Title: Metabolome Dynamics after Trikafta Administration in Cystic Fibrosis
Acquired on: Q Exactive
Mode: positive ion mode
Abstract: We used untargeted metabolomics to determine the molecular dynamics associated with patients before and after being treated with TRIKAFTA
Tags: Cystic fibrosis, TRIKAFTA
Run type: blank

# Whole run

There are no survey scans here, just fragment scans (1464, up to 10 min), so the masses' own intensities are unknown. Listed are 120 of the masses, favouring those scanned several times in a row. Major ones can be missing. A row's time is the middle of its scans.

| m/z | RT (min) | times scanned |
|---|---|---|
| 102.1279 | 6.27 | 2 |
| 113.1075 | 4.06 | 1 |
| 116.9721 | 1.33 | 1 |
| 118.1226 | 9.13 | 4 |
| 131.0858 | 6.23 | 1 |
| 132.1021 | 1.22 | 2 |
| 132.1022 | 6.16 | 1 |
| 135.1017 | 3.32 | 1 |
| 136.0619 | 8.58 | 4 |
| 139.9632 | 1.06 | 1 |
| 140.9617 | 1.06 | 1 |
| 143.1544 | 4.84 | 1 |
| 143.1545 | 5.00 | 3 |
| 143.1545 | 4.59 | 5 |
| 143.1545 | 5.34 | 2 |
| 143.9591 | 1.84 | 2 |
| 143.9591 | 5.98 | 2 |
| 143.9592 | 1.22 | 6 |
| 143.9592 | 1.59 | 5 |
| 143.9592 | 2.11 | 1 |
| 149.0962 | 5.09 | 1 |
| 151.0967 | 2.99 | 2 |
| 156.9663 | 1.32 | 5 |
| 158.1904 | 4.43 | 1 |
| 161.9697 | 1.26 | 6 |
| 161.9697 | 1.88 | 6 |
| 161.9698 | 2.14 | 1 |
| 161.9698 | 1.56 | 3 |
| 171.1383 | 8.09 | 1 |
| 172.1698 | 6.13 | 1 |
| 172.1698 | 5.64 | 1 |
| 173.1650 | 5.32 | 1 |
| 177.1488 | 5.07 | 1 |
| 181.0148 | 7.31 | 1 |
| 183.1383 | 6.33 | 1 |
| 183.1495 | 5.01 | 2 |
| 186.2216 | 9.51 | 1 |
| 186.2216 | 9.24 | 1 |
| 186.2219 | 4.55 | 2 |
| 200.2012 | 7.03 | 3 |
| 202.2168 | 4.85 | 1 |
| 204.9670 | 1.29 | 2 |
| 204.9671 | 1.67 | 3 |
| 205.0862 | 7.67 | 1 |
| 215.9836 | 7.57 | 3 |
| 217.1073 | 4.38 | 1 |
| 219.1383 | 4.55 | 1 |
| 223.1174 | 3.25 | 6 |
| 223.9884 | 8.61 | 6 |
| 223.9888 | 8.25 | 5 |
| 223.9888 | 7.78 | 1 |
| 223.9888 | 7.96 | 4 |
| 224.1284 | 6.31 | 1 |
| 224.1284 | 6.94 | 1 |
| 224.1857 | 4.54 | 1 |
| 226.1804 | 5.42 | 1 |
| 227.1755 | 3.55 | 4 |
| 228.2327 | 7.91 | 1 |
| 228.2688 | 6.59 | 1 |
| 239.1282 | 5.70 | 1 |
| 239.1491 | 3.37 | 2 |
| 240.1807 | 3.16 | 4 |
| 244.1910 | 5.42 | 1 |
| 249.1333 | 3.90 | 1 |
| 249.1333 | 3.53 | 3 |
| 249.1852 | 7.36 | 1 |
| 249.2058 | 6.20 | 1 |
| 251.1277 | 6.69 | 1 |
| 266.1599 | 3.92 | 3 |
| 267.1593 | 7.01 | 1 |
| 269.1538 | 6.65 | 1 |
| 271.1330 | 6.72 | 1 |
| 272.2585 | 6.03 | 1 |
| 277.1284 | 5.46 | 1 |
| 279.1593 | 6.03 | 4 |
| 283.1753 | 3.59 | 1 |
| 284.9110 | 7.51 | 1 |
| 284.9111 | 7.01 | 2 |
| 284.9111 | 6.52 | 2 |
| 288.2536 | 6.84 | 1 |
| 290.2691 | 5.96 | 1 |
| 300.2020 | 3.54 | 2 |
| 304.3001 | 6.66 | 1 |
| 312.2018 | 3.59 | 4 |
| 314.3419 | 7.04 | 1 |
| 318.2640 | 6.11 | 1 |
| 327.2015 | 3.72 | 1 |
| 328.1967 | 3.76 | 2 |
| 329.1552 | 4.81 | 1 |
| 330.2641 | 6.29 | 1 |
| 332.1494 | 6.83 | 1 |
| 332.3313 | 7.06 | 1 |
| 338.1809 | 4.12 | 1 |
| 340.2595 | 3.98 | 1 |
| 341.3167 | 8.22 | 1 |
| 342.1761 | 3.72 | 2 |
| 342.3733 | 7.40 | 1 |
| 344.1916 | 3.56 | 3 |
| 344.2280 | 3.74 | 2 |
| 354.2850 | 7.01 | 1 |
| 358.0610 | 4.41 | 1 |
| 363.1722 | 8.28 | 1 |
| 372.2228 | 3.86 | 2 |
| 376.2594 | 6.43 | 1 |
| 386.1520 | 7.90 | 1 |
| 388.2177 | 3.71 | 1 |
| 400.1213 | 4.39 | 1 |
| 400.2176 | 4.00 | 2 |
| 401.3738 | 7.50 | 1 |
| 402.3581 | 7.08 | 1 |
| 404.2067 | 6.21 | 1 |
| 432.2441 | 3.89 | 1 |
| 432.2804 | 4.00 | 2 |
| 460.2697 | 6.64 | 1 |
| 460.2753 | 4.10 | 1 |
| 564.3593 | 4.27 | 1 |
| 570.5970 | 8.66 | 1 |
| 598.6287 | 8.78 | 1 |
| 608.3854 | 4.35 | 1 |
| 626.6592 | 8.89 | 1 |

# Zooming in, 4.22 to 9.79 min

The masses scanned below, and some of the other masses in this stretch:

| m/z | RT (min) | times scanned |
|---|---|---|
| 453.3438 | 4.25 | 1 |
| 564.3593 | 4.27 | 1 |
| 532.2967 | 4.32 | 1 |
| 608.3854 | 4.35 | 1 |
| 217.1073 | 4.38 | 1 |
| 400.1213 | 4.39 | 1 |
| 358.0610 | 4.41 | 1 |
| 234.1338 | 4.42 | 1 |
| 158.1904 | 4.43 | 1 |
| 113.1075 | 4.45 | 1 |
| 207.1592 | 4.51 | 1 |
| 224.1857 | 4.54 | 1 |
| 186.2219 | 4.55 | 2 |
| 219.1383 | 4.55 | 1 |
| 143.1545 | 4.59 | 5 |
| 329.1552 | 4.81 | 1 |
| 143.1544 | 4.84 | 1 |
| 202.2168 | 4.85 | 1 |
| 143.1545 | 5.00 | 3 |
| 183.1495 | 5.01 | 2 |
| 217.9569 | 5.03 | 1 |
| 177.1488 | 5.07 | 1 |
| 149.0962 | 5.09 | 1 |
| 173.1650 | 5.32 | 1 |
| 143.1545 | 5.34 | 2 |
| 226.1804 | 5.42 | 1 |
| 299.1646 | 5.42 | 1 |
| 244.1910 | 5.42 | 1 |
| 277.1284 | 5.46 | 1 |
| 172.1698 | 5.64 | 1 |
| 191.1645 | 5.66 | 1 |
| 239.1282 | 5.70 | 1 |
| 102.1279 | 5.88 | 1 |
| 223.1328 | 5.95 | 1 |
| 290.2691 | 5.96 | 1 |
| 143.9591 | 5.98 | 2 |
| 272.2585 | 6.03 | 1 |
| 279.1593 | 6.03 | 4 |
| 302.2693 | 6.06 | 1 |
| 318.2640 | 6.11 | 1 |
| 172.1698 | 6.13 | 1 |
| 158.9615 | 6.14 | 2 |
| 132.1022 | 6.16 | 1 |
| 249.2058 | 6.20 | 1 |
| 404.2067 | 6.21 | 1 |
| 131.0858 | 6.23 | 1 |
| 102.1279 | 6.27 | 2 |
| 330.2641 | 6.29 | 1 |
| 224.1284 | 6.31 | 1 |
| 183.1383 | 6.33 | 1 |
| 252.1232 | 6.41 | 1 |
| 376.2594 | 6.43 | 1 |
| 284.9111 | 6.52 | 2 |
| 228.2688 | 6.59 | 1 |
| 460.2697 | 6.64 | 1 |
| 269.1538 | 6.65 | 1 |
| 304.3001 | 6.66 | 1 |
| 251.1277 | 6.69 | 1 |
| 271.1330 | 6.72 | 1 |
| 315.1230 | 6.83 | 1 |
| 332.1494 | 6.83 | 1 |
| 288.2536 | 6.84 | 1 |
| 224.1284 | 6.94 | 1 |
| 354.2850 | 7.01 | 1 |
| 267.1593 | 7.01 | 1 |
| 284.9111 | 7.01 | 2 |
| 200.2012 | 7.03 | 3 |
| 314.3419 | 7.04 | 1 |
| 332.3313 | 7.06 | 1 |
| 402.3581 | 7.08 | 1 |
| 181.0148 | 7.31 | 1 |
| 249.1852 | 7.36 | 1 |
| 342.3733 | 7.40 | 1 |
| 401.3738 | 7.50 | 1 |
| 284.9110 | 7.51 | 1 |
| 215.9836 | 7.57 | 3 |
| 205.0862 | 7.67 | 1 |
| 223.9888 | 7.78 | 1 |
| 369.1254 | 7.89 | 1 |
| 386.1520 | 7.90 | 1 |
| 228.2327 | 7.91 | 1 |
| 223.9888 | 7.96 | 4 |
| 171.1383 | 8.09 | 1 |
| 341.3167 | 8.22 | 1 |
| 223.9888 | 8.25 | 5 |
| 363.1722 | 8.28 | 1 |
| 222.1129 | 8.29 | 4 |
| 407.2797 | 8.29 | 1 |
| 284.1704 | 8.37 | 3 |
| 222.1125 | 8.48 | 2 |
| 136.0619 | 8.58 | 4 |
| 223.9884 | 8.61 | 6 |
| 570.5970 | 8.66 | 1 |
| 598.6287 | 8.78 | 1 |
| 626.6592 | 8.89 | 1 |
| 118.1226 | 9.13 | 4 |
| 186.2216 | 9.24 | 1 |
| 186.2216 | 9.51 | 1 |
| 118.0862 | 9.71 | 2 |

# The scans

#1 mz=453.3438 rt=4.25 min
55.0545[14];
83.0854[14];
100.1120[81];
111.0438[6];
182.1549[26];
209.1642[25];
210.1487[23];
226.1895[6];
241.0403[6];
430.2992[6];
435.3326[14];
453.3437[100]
The ion is C24H45N4O4+. Likely class: Lactams.
Peaks: m/z 55.0545 C4H7+; m/z 83.0854 C6H11+; m/z 100.1120 C6H14N+; m/z 111.0438 C6H7O2+; m/z 182.1549 C11H20NO+; m/z 209.1642 C12H21N2O+; m/z 210.1487 C12H20NO2+; m/z 435.3326 C24H43N4O3+ loss of H2O; m/z 453.3437 C24H45N4O4+ precursor

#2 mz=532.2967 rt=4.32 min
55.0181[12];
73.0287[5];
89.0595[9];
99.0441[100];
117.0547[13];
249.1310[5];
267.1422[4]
Ion C22H46NO13+, likely [M+NH4]+ of C22H42O13; structure open.
Peaks: m/z 55.0181 C3H3O+; m/z 73.0287 C3H5O2+; m/z 89.0595 C4H9O2+; m/z 99.0441 C5H7O2+; m/z 117.0547 C5H9O3+
Structure candidates for C22H42O13 [M+NH4]+, most likely first: O=C(O)CCOCCOCCOCCOCCOCCOCCOCCOCCOCCC(=O)O, p=0.38; O=C(CCOCCC(=O)OCCOCCOCCOCCO)OCCOCCOCCOCCO (in silico), p=0.05; other, p=0.57

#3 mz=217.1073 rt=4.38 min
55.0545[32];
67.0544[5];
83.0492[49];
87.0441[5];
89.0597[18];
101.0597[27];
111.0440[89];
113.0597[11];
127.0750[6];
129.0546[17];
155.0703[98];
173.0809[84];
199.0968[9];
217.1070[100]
The ion is C10H17O5+.
Peaks: m/z 55.0545 C4H7+; m/z 67.0544 C5H7+; m/z 83.0492 C5H7O+; m/z 87.0441 C4H7O2+; m/z 89.0597 C4H9O2+; m/z 101.0597 C5H9O2+; m/z 111.0440 C6H7O2+; m/z 113.0597 C6H9O2+; m/z 127.0750 C7H11O2+ loss of C3H6O3; m/z 129.0546 C6H9O3+ loss of C4H8O2; m/z 155.0703 C8H11O3+ loss of C2H6O2; m/z 173.0809 C8H13O4+ loss of C2H4O; m/z 199.0968 C10H15O4+ loss of H2O; m/z 217.1070 C10H17O5+ precursor

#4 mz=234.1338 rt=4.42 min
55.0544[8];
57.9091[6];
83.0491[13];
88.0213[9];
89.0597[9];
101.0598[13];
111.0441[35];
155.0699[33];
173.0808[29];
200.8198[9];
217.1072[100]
The ion is C10H20NO5+.
Peaks: m/z 55.0544 C4H7+; m/z 83.0491 C5H7O+; m/z 89.0597 C4H9O2+; m/z 101.0598 C5H9O2+; m/z 111.0441 C6H7O2+; m/z 155.0699 C8H11O3+; m/z 173.0808 C8H13O4+ loss of C2H7NO; m/z 217.1072 C10H17O5+ loss of NH3

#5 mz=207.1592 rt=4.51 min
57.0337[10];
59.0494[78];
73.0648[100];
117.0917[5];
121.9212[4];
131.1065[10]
Ion C10H23O4+, likely [M+H]+ of C10H22O4; structure open. Likely class: Organooxygen compounds.
Peaks: m/z 57.0337 C3H5O+; m/z 59.0494 C3H7O+; m/z 73.0648 C4H9O+; m/z 117.0917 C6H13O2+ loss of C4H10O2; m/z 131.1065 C7H15O2+ loss of C3H8O2
Structure candidates for C10H22O4 [M+H]+, most likely first: COCC(C)OCC(C)OCC(C)O, p=0.09; 2-[2-(2-methoxypropoxy)propoxy]propan-1-ol, COC(C)COC(C)COC(C)CO, p=0.05; 3-[3-(3-methoxypropoxy)propoxy]propan-1-ol, COCCCOCCCOCCCO, p=0.04; other, p=0.82

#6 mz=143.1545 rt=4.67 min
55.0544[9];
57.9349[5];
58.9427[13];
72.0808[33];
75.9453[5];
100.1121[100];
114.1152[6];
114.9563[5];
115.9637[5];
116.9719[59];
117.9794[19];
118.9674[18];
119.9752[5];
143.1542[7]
The ion is C8H19N2+.
Peaks: m/z 55.0544 C4H7+ loss of C4H12N2; m/z 72.0808 C4H10N+ loss of C4H9N; m/z 100.1121 C6H14N+ loss of C2H5N; m/z 143.1542 C8H19N2+ precursor

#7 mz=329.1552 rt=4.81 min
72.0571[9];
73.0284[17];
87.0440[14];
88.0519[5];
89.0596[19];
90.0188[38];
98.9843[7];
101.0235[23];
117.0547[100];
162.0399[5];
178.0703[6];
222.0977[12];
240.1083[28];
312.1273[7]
Tentative formulas, best first: C11H25N2O9+ 0.36. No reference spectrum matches.

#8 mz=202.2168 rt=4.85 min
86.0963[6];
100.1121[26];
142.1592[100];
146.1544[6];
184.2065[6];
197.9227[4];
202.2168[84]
Ion C12H28NO+, likely [M+H]+ of C12H27NO; structure open.
Peaks: m/z 86.0963 C5H12N+; m/z 100.1121 C6H14N+; m/z 142.1592 C9H20N+ loss of C3H8O; m/z 146.1544 C8H20NO+ loss of C4H8; m/z 184.2065 C12H26N+ loss of H2O; m/z 202.2168 C12H28NO+ precursor
Structure candidates for C12H27NO [M+H]+, most likely first: 4-(dibutylamino)butan-2-ol, CCCCN(CCCC)CCC(C)O (in silico), p=0.16; other, p=0.84

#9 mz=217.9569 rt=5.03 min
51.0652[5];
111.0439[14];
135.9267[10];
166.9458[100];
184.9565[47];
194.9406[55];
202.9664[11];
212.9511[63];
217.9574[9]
Likely inorganic or metal-containing ion.

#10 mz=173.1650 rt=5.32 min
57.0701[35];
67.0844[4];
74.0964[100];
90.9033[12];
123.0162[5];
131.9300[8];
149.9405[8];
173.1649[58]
Ion C9H21N2O+, likely [M+H]+ of C9H20N2O; structure open. Likely class: Organic carbonic acids and derivatives.
Peaks: m/z 57.0701 C4H9+; m/z 74.0964 C4H12N+ loss of C5H9NO; m/z 173.1649 C9H21N2O+ precursor
Structure candidates for C9H20N2O [M+H]+, most likely first: N,N'-Dibutylurea, CCCCNC(=O)NCCCC, p=0.27; other, p=0.73

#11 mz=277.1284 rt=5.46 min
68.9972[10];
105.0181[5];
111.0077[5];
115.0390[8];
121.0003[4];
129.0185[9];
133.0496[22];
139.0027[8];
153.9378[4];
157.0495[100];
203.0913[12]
[M+H]+ of Triethyl citrate (C12H20O7); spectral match. CCOC(=O)CC(O)(CC(=O)OCC)C(=O)OCC A positional isomer or stereoisomer could give the same spectrum.
Peaks: m/z 68.9972 C3HO2+; m/z 105.0181 C3H5O4+; m/z 111.0077 C5H3O3+; m/z 115.0390 C5H7O3+; m/z 129.0185 C5H5O4+; m/z 133.0496 C5H9O4+; m/z 157.0495 C7H9O4+; m/z 203.0913 C9H15O5+ loss of C3H6O2

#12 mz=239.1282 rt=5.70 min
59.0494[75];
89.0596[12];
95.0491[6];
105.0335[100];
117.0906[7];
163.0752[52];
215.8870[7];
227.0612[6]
Ion C13H19O4+, likely [M+H]+ of C13H18O4; structure open.
Peaks: m/z 59.0494 C3H7O+; m/z 89.0596 C4H9O2+; m/z 95.0491 C6H7O+; m/z 105.0335 C7H5O+; m/z 117.0906 C6H13O2+; m/z 163.0752 C10H11O2+ loss of C3H8O2
Structure candidates for C13H18O4 [M+H]+, most likely first: 2-[2-(2-methoxyethoxy)ethoxy]-1-phenylethanone, COCCOCCOCC(=O)c1ccccc1, p=0.14; 1-(2-hydroxypropoxy)propan-2-yl benzoate, CC(O)COCC(C)OC(=O)c1ccccc1, p=0.09; other, p=0.77

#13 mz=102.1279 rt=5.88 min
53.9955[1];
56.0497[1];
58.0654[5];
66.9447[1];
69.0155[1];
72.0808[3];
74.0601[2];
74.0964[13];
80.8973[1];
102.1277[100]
Likely Triethylamine, CCN(CC)CC (C6H15N, [M+H]+).
Peaks: m/z 58.0654 C3H8N+ loss of C3H8; m/z 72.0808 C4H10N+ loss of C2H6; m/z 74.0964 C4H12N+ loss of C2H4; m/z 102.1277 C6H16N+ precursor
Structure candidates for C6H15N [M+H]+, most likely first: Triethylamine, CCN(CC)CC, p=0.76; other, p=0.24

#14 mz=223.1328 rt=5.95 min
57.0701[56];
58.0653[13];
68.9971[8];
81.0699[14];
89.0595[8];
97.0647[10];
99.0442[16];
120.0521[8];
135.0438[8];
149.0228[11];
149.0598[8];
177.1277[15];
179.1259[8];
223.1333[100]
The ion is C13H19O3+.
Peaks: m/z 57.0701 C4H9+; m/z 68.9971 C3HO2+; m/z 81.0699 C6H9+; m/z 97.0647 C6H9O+; m/z 99.0442 C5H7O2+; m/z 135.0438 C8H7O2+ loss of C5H12O; m/z 149.0598 C9H9O2+ loss of C4H10O; m/z 177.1277 C12H17O+ loss of CH2O2; m/z 223.1333 C13H19O3+ precursor

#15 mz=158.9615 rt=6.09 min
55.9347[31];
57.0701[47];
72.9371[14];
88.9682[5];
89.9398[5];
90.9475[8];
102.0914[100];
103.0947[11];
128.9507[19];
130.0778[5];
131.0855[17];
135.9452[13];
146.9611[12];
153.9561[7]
Likely salt cluster ion. A better scan would help confirm this.

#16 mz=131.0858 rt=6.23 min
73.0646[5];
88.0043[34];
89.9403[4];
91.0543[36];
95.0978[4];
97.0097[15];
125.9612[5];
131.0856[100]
Best ion formula, uncertain: C10H11+.

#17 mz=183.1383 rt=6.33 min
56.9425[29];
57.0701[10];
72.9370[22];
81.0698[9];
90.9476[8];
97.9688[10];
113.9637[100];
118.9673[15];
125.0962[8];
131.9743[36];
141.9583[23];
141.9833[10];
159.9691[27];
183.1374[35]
Best ion formula, uncertain: C11H19O2+. This ion alone may not settle the call. Some main peaks are unassigned, so the spectrum may be mixed.

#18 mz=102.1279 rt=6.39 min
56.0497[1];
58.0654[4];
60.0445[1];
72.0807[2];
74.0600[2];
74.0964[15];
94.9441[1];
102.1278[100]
Likely Triethylamine, CCN(CC)CC (C6H15N, [M+H]+). Likely class: Organonitrogen compounds.
Peaks: m/z 58.0654 C3H8N+ loss of C3H8; m/z 72.0807 C4H10N+ loss of C2H6; m/z 74.0964 C4H12N+ loss of C2H4; m/z 102.1278 C6H16N+ precursor
Structure candidates for C6H15N [M+H]+, most likely first: Triethylamine, CCN(CC)CC, p=0.77; other, p=0.23

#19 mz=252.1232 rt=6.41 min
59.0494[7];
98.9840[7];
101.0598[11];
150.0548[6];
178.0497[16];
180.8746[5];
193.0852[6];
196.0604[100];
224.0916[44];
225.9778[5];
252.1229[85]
Likely CCOC(=O)c1cc(C(=O)OCC)c(C)nc1C (C13H17NO4, [M+H]+). Likely class: Pyridines and derivatives.
Peaks: m/z 59.0494 C3H7O+; m/z 101.0598 C5H9O2+; m/z 150.0548 C8H8NO2+; m/z 178.0497 C9H8NO3+ loss of C4H10O; m/z 193.0852 C11H13O3+ loss of C2H5NO; m/z 196.0604 C9H10NO4+ loss of C4H8; m/z 224.0916 C11H14NO4+ loss of C2H4; m/z 252.1229 C13H18NO4+ precursor
Structure candidates for C13H17NO4 [M+H]+, most likely first: CCOC(=O)c1cc(C(=O)OCC)c(C)nc1C, p=0.71; diethyl 2-ethylpyridine-3,5-dicarboxylate, CCOC(=O)c1cnc(CC)c(C(=O)OCC)c1, p=0.08; other, p=0.21

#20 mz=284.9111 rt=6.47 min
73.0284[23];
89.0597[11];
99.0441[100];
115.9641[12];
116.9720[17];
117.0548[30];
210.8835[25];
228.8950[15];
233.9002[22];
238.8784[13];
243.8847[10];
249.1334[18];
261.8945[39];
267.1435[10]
No confident formula. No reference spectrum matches.

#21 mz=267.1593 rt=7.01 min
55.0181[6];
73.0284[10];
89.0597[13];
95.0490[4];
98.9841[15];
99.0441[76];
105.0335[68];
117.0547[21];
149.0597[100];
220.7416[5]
The ion is C15H23O4+.
Peaks: m/z 55.0181 C3H3O+; m/z 73.0284 C3H5O2+; m/z 95.0490 C6H7O+; m/z 99.0441 C5H7O2+; m/z 105.0335 C7H5O+; m/z 117.0547 C5H9O3+; m/z 149.0597 C9H9O2+

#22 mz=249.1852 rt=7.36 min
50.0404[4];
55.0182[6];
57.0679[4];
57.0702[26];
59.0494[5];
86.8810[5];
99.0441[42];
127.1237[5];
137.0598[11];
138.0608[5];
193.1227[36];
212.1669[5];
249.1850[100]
Ion C16H25O2+, likely [M+H]+ of C16H24O2; structure open.
Peaks: m/z 55.0182 C3H3O+; m/z 57.0702 C4H9+; m/z 59.0494 C3H7O+; m/z 99.0441 C5H7O2+; m/z 137.0598 C8H9O2+; m/z 193.1227 C12H17O2+ loss of C4H8; m/z 249.1850 C16H25O2+ precursor
Structure candidates for C16H24O2 [M+H]+, most likely first: 3',5'-Bis(tert-butyl)-4'-hydroxyacetophenone, CC(=O)c1cc(C(C)(C)C)c(O)c(C(C)(C)C)c1, p=0.28; 1-[3-tert-butyl-4-(2-methylpropoxy)phenyl]ethanone, CC(=O)c1ccc(OCC(C)C)c(C(C)(C)C)c1, p=0.12; 4-tert-butyl-3-methoxy-2-(3-methylbut-2-enyl)phenol, COc1c(C(C)(C)C)ccc(O)c1CC=C(C)C, p=0.04; other, p=0.56

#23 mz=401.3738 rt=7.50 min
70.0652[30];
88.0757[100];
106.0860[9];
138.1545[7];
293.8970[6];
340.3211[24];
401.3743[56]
Ion C23H49N2O3+, likely [M+H]+ of C23H48N2O3; structure open.
Peaks: m/z 70.0652 C4H8N+; m/z 88.0757 C4H10NO+; m/z 106.0860 C4H12NO2+; m/z 340.3211 C21H42NO2+ loss of C2H7NO; m/z 401.3743 C23H49N2O3+ precursor

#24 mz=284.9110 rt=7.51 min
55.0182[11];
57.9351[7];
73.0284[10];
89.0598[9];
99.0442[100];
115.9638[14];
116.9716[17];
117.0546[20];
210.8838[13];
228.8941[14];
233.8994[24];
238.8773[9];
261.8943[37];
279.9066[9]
No confident formula. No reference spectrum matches.

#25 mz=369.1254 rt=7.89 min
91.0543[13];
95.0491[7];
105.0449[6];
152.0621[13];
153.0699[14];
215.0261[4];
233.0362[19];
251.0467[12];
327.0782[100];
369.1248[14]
The ion is C21H22O4P+.
Peaks: m/z 91.0543 C7H7+; m/z 95.0491 C6H7O+; m/z 152.0621 C12H8+•; m/z 153.0699 C12H9+; m/z 233.0362 C12H10O3P+; m/z 251.0467 C12H12O4P+; m/z 327.0782 C18H16O4P+ loss of C3H6; m/z 369.1248 C21H22O4P+ precursor

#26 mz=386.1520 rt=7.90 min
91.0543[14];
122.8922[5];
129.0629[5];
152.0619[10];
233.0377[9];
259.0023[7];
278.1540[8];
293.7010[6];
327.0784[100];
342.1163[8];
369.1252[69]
Ion C21H25NO4P+, likely [M+NH4]+ of C21H21O4P; structure open. Likely class: Organic phosphoric acids and derivatives.
Peaks: m/z 91.0543 C7H7+; m/z 278.1540 C19H20NO+; m/z 327.0784 C18H16O4P+ loss of C3H9N; m/z 369.1252 C21H22O4P+ loss of NH3
Structure candidates for C21H21O4P [M+NH4]+, most likely first: 2-Isopropylphenyl diphenyl phosphate, CC(C)c1ccccc1OP(=O)(Oc1ccccc1)Oc1ccccc1, p=0.18; diphenyl (4-propan-2-ylphenyl) phosphate, CC(C)c1ccc(OP(=O)(Oc2ccccc2)Oc2ccccc2)cc1, p=0.05; other, p=0.77

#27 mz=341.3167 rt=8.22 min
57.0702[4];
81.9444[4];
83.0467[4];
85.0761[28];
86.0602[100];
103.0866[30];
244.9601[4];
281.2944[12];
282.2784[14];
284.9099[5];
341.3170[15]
Ion C20H41N2O2+, likely [M+H]+ of C20H40N2O2; structure open.
Peaks: m/z 57.0702 C4H9+; m/z 85.0761 C4H9N2+; m/z 86.0602 C4H8NO+; m/z 103.0866 C4H11N2O+; m/z 281.2944 C18H37N2+ loss of C2H4O2; m/z 282.2784 C18H36NO+ loss of C2H5NO; m/z 341.3170 C20H41N2O2+ precursor
Structure candidates for C20H40N2O2 [M+H]+, most likely first: CCCCCCCCCCCCCCCC(=O)NCCNC(C)=O (in silico), p=0.20; other, p=0.80

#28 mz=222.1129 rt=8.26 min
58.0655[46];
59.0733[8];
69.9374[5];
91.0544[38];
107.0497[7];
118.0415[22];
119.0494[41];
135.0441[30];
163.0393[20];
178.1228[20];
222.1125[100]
The ion is C12H16NO3+.
Peaks: m/z 58.0655 C3H8N+; m/z 91.0544 C7H7+; m/z 107.0497 C7H7O+; m/z 118.0415 C8H6O+•; m/z 119.0494 C8H7O+; m/z 135.0441 C8H7O2+ loss of C4H9NO; m/z 163.0393 C9H7O3+ loss of C3H9N; m/z 178.1228 C11H16NO+ loss of CO2; m/z 222.1125 C12H16NO3+ precursor

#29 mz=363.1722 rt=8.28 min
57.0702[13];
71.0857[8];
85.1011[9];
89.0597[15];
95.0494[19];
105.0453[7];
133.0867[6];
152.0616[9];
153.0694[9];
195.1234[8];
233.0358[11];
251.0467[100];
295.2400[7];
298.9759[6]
Likely 2-Ethylhexyl diphenyl phosphate, CCCCC(CC)COP(=O)(Oc1ccccc1)Oc1ccccc1 (C20H27O4P, [M+H]+).
Peaks: m/z 57.0702 C4H9+ (*CCCC); m/z 71.0857 C5H11+; m/z 85.1011 C6H13+; m/z 95.0494 C6H7O+ (*Oc1ccccc1); m/z 153.0694 C12H9+; m/z 233.0358 C12H10O3P+ (*P(=O)(Oc1ccccc1)Oc1ccccc1); m/z 251.0467 C12H12O4P+ (*OP(=O)(Oc1ccccc1)Oc1ccccc1)
Structure candidates for C20H27O4P [M+H]+, most likely first: 2-Ethylhexyl diphenyl phosphate, CCCCC(CC)COP(=O)(Oc1ccccc1)Oc1ccccc1, p=0.80; octyl diphenyl phosphate, CCCCCCCCOP(=O)(Oc1ccccc1)Oc1ccccc1, p=0.04; other, p=0.16

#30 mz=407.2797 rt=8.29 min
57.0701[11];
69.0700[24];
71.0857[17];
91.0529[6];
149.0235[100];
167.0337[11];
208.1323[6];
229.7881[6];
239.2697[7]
Ion C24H39O5+, likely [M+H]+ of C24H38O5; structure open.
Peaks: m/z 57.0701 C4H9+; m/z 69.0700 C5H9+; m/z 71.0857 C5H11+; m/z 149.0235 C8H5O3+; m/z 167.0337 C8H7O4+

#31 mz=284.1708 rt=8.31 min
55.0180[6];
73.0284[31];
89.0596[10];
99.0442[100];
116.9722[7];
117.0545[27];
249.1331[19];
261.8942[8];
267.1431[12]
The ion is C11H26NO7+.
Peaks: m/z 55.0180 C3H3O+; m/z 73.0284 C3H5O2+; m/z 89.0596 C4H9O2+; m/z 99.0442 C5H7O2+; m/z 117.0545 C5H9O3+; m/z 249.1331 C11H21O6+ loss of H2O + NH3; m/z 267.1431 C11H23O7+ loss of NH3

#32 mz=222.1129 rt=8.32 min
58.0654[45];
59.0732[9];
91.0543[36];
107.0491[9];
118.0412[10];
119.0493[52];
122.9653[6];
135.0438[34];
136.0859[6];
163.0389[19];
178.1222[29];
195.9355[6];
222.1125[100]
The ion is C12H16NO3+.
Peaks: m/z 58.0654 C3H8N+; m/z 91.0543 C7H7+; m/z 107.0491 C7H7O+; m/z 118.0412 C8H6O+•; m/z 119.0493 C8H7O+; m/z 135.0438 C8H7O2+ loss of C4H9NO; m/z 163.0389 C9H7O3+ loss of C3H9N; m/z 178.1222 C11H16NO+ loss of CO2; m/z 222.1125 C12H16NO3+ precursor

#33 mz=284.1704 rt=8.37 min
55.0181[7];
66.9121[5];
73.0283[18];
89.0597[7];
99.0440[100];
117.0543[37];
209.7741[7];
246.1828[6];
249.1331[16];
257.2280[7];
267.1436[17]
Ion C11H26NO7+, likely [M+NH4]+ of C11H22O7; structure open.
Peaks: m/z 55.0181 C3H3O+; m/z 73.0283 C3H5O2+; m/z 89.0597 C4H9O2+; m/z 99.0440 C5H7O2+; m/z 117.0543 C5H9O3+; m/z 249.1331 C11H21O6+ loss of H2O + NH3; m/z 267.1436 C11H23O7+ loss of NH3
Structure candidates for C11H22O7 [M+NH4]+, most likely first: O=C(O)CCOCCOCCOCCOCCO (in silico), p=0.10; O=C(CCOCCOCCOCCO)OCCO (in silico), p=0.05; other, p=0.85

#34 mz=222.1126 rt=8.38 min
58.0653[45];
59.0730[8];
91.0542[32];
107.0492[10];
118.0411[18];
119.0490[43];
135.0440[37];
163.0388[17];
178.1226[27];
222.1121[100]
The ion is C12H16NO3+.
Peaks: m/z 58.0653 C3H8N+; m/z 91.0542 C7H7+; m/z 107.0492 C7H7O+; m/z 118.0411 C8H6O+•; m/z 119.0490 C8H7O+; m/z 135.0440 C8H7O2+ loss of C4H9NO; m/z 163.0388 C9H7O3+ loss of C3H9N; m/z 178.1226 C11H16NO+ loss of CO2; m/z 222.1121 C12H16NO3+ precursor

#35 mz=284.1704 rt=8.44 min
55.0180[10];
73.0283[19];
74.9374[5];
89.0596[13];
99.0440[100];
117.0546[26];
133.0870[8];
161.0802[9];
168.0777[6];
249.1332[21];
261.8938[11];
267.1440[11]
The ion is C11H26NO7+.
Peaks: m/z 55.0180 C3H3O+; m/z 73.0283 C3H5O2+; m/z 89.0596 C4H9O2+; m/z 99.0440 C5H7O2+; m/z 117.0546 C5H9O3+; m/z 249.1332 C11H21O6+ loss of H2O + NH3; m/z 267.1440 C11H23O7+ loss of NH3

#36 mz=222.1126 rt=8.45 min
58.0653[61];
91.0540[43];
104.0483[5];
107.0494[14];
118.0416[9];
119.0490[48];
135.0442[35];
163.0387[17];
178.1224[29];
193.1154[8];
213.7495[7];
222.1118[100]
The ion is C12H16NO3+.
Peaks: m/z 58.0653 C3H8N+; m/z 91.0540 C7H7+; m/z 107.0494 C7H7O+; m/z 118.0416 C8H6O+•; m/z 119.0490 C8H7O+; m/z 135.0442 C8H7O2+ loss of C4H9NO; m/z 163.0387 C9H7O3+ loss of C3H9N; m/z 178.1224 C11H16NO+ loss of CO2; m/z 222.1118 C12H16NO3+ precursor

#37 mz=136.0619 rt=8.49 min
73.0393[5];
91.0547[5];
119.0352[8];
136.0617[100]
The ion is C5H6N5+.
Peaks: m/z 119.0352 C5H3N4+ loss of NH3; m/z 136.0617 C5H6N5+ precursor

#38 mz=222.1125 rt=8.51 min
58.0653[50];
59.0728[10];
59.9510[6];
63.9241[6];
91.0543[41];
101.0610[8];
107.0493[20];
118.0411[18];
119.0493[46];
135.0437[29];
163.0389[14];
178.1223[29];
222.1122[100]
The ion is C12H16NO3+.
Peaks: m/z 58.0653 C3H8N+; m/z 91.0543 C7H7+; m/z 107.0493 C7H7O+; m/z 118.0411 C8H6O+•; m/z 119.0493 C8H7O+; m/z 135.0437 C8H7O2+ loss of C4H9NO; m/z 163.0389 C9H7O3+ loss of C3H9N; m/z 178.1223 C11H16NO+ loss of CO2; m/z 222.1122 C12H16NO3+ precursor

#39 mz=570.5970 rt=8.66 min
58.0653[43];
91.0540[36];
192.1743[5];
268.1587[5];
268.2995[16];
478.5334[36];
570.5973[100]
Tentatively benzyl-dihexadecyl-methylazanium, CCCCCCCCCCCCCCCC[N+](C)(CCCCCCCCCCCCCCCC)Cc1ccccc1 or a related isomer (C40H76N, [M]+). Likely class: Benzene and substituted derivatives.
Peaks: m/z 58.0653 C3H8N+; m/z 91.0540 C7H7+; m/z 192.1743 C13H22N+; m/z 268.2995 C18H38N+; m/z 478.5334 C33H68N+ loss of C7H8; m/z 570.5973 C40H76N+ precursor

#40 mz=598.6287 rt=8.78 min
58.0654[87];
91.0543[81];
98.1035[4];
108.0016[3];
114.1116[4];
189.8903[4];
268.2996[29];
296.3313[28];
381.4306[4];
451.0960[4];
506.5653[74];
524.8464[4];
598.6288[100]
Ion C42H80N+, likely [M]+ of C42H80N; structure open.
Peaks: m/z 58.0654 C3H8N+; m/z 91.0543 C7H7+; m/z 268.2996 C18H38N+; m/z 296.3313 C20H42N+; m/z 506.5653 C35H72N+ loss of C7H8; m/z 598.6288 C42H80N+ precursor
Structure candidates for C42H80N [M]+, most likely first: CCCCCCCCCCCCCCCCCC[N+](C)(CCCCCCCCCCCCCCCC)Cc1ccccc1 (in silico), p=0.19; benzyl-di(heptadecyl)-methylazanium, CCCCCCCCCCCCCCCCC[N+](C)(CCCCCCCCCCCCCCCCC)Cc1ccccc1, p=0.07; other, p=0.74

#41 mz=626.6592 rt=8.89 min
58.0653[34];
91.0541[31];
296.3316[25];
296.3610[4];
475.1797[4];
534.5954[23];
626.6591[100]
Tentatively benzyl-methyl-dioctadecylazanium, CCCCCCCCCCCCCCCCCC[N+](C)(CCCCCCCCCCCCCCCCCC)Cc1ccccc1 or a related isomer (C44H84N, [M]+).
Peaks: m/z 58.0653 C3H8N+; m/z 91.0541 C7H7+; m/z 296.3316 C20H42N+; m/z 626.6591 C44H84N+ precursor

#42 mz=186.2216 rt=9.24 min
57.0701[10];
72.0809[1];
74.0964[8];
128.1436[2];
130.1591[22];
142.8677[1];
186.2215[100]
Putatively Tributylamine (C12H27N, [M+H]+): CCCCN(CCCC)CCCC No standard was run, so an isomer is possible.
Peaks: m/z 57.0701 C4H9+ (*CCCC); m/z 72.0809 C4H10N+; m/z 74.0964 C4H12N+; m/z 128.1436 C8H18N+ (*N(CCCC)CCCC); m/z 130.1591 C8H20N+ (*N(CCCC)CCCC); m/z 186.2215 C12H28N+ precursor

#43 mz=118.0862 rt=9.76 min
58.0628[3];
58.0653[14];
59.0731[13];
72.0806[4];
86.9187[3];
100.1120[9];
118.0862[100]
The ion is C5H12NO2+.
Peaks: m/z 58.0653 C3H8N+ loss of C2H4O2; m/z 72.0806 C4H10N+ loss of CH2O2; m/z 118.0862 C5H12NO2+ precursor

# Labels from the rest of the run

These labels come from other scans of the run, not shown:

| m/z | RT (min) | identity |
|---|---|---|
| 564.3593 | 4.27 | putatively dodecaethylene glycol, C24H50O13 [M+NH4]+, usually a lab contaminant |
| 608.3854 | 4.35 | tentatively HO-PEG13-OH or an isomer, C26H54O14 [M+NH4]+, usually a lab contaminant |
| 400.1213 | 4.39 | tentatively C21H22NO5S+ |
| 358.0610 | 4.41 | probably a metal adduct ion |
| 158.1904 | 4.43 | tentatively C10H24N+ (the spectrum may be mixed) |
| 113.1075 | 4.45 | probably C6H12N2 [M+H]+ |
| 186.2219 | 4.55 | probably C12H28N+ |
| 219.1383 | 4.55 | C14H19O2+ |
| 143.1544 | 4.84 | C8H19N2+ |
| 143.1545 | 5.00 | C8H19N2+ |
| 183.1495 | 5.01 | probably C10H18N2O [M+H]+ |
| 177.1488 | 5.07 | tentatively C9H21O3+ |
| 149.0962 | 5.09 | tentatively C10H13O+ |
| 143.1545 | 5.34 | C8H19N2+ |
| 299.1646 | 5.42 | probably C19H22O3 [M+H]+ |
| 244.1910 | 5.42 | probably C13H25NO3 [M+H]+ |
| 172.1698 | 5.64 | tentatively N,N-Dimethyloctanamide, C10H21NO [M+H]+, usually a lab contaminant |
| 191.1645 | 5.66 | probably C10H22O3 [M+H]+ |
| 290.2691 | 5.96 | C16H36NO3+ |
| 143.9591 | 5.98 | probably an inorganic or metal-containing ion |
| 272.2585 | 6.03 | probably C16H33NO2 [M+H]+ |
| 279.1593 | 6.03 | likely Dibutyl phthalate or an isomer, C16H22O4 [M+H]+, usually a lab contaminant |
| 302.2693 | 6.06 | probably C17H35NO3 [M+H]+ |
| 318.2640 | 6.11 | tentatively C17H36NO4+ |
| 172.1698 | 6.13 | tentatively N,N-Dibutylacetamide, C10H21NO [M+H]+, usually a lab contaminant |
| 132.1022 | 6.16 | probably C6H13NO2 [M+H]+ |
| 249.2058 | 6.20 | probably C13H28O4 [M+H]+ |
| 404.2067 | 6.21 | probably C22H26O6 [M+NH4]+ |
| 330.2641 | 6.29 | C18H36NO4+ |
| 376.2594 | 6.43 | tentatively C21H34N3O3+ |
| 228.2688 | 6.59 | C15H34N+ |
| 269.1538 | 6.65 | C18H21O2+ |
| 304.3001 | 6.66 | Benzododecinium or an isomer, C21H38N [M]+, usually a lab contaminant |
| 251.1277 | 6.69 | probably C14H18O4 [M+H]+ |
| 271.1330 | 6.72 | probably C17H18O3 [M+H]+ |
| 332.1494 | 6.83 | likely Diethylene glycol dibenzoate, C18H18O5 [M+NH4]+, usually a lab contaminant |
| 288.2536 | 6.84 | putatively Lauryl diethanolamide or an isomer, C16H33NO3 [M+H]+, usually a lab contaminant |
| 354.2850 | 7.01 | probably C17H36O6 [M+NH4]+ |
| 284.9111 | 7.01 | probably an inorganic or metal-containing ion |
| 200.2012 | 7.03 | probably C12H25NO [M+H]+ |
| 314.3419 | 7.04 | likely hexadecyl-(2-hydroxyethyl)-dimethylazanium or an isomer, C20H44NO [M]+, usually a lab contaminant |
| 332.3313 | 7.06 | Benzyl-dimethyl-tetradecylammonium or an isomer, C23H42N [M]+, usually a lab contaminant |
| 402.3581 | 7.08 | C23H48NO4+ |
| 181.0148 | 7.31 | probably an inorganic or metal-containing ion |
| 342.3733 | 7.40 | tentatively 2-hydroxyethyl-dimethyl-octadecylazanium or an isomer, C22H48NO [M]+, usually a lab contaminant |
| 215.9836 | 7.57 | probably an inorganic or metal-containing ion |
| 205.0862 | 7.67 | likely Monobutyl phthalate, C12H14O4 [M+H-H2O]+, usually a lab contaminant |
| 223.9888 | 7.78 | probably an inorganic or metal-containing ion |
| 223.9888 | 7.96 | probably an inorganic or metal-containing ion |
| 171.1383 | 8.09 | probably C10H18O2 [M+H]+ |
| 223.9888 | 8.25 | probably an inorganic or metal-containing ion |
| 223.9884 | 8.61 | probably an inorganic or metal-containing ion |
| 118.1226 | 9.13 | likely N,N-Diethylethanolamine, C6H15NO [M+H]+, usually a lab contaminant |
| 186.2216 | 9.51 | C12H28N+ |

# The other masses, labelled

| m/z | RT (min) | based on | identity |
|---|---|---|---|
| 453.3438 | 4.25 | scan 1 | C24H45N4O4+ |
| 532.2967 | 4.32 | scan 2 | probably C22H42O13 [M+NH4]+ |
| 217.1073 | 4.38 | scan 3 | C10H17O5+ |
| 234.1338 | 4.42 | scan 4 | C10H20NO5+ |
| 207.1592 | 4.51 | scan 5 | probably C10H22O4 [M+H]+ |
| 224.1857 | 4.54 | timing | probably [M+NH4]+ of the molecule that gives 207.1592 (C10H22O4) |
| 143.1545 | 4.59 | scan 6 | C8H19N2+ |
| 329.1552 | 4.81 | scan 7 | unlabelled |
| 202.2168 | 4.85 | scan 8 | probably C12H27NO [M+H]+ |
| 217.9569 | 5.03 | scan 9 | probably an inorganic or metal-containing ion |
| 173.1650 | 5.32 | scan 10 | probably C9H20N2O [M+H]+ |
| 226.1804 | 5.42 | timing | probably [M+H-H2O]+ of the molecule that gives 244.1910 (C13H25NO3) |
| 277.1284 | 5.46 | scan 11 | putatively Triethyl citrate, C12H20O7 [M+H]+, usually a lab contaminant |
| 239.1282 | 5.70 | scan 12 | probably C13H18O4 [M+H]+ |
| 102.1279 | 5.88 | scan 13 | likely Triethylamine, C6H15N [M+H]+, usually a lab contaminant |
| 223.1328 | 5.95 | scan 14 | C13H19O3+ |
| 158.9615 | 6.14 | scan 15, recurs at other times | probably a salt cluster ion (perhaps background, or a peak's tail) |
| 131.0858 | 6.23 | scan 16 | tentatively C10H11+ |
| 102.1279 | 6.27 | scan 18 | likely Triethylamine, C6H15N [M+H]+, usually a lab contaminant |
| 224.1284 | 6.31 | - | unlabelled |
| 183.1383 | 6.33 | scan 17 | tentatively C11H19O2+ (the spectrum may be mixed) |
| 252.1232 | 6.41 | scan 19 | likely CCOC(=O)c1cc(C(=O)OCC)c(C)nc1C, C13H17NO4 [M+H]+ |
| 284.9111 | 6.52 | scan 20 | unlabelled |
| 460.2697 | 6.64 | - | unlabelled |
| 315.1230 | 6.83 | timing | probably [M+H]+ of the molecule that gives 332.1494 (likely Diethylene glycol dibenzoate), usually a lab contaminant |
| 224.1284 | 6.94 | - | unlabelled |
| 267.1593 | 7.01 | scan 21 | C15H23O4+ |
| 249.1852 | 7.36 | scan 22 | probably C16H24O2 [M+H]+ |
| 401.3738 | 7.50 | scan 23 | probably C23H48N2O3 [M+H]+ |
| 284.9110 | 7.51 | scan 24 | unlabelled |
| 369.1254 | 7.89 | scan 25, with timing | probably [M+H]+ of the molecule that gives 386.1520 (C21H21O4P) |
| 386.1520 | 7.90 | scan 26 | probably C21H21O4P [M+NH4]+ |
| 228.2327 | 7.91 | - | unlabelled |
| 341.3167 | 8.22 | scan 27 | probably C20H40N2O2 [M+H]+ |
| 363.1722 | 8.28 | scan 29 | likely 2-Ethylhexyl diphenyl phosphate, C20H27O4P [M+H]+, usually a lab contaminant |
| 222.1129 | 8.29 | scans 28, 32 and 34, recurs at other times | C12H16NO3+ (perhaps background, or a peak's tail) |
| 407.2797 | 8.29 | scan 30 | probably C24H38O5 [M+H]+ |
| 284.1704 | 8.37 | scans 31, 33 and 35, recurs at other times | probably C11H22O7 [M+NH4]+ (perhaps background, or a peak's tail) |
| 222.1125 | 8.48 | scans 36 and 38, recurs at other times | C12H16NO3+ (perhaps background, or a peak's tail) |
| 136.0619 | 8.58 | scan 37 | C5H6N5+ |
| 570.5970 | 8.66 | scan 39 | tentatively benzyl-dihexadecyl-methylazanium or an isomer, C40H76N [M]+, usually a lab contaminant |
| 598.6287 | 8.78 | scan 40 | probably C42H80N [M]+ |
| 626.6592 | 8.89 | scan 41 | tentatively benzyl-methyl-dioctadecylazanium or an isomer, C44H84N [M]+, usually a lab contaminant |
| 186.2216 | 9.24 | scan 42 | putatively Tributylamine, C12H27N [M+H]+, usually a lab contaminant |
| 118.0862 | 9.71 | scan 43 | C5H12NO2+ |

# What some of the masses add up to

- At 4.51 min, 2 masses probably come from one molecule, C10H22O4: 207.1592 [M+H]+ and 224.1857 [M+NH4]+.
- At 5.42 min, 2 masses probably come from one molecule, C13H25NO3: 244.1910 [M+H]+ and 226.1804 [M+H-H2O]+.
- At 6.83 min, 2 masses probably come from one molecule, likely Diethylene glycol dibenzoate (C18H18O5), usually a lab contaminant: 332.1494 [M+NH4]+ and 315.1230 [M+H]+.
- At 7.90 min, 2 masses probably come from one molecule, C21H21O4P: 386.1520 [M+NH4]+ and 369.1254 [M+H]+.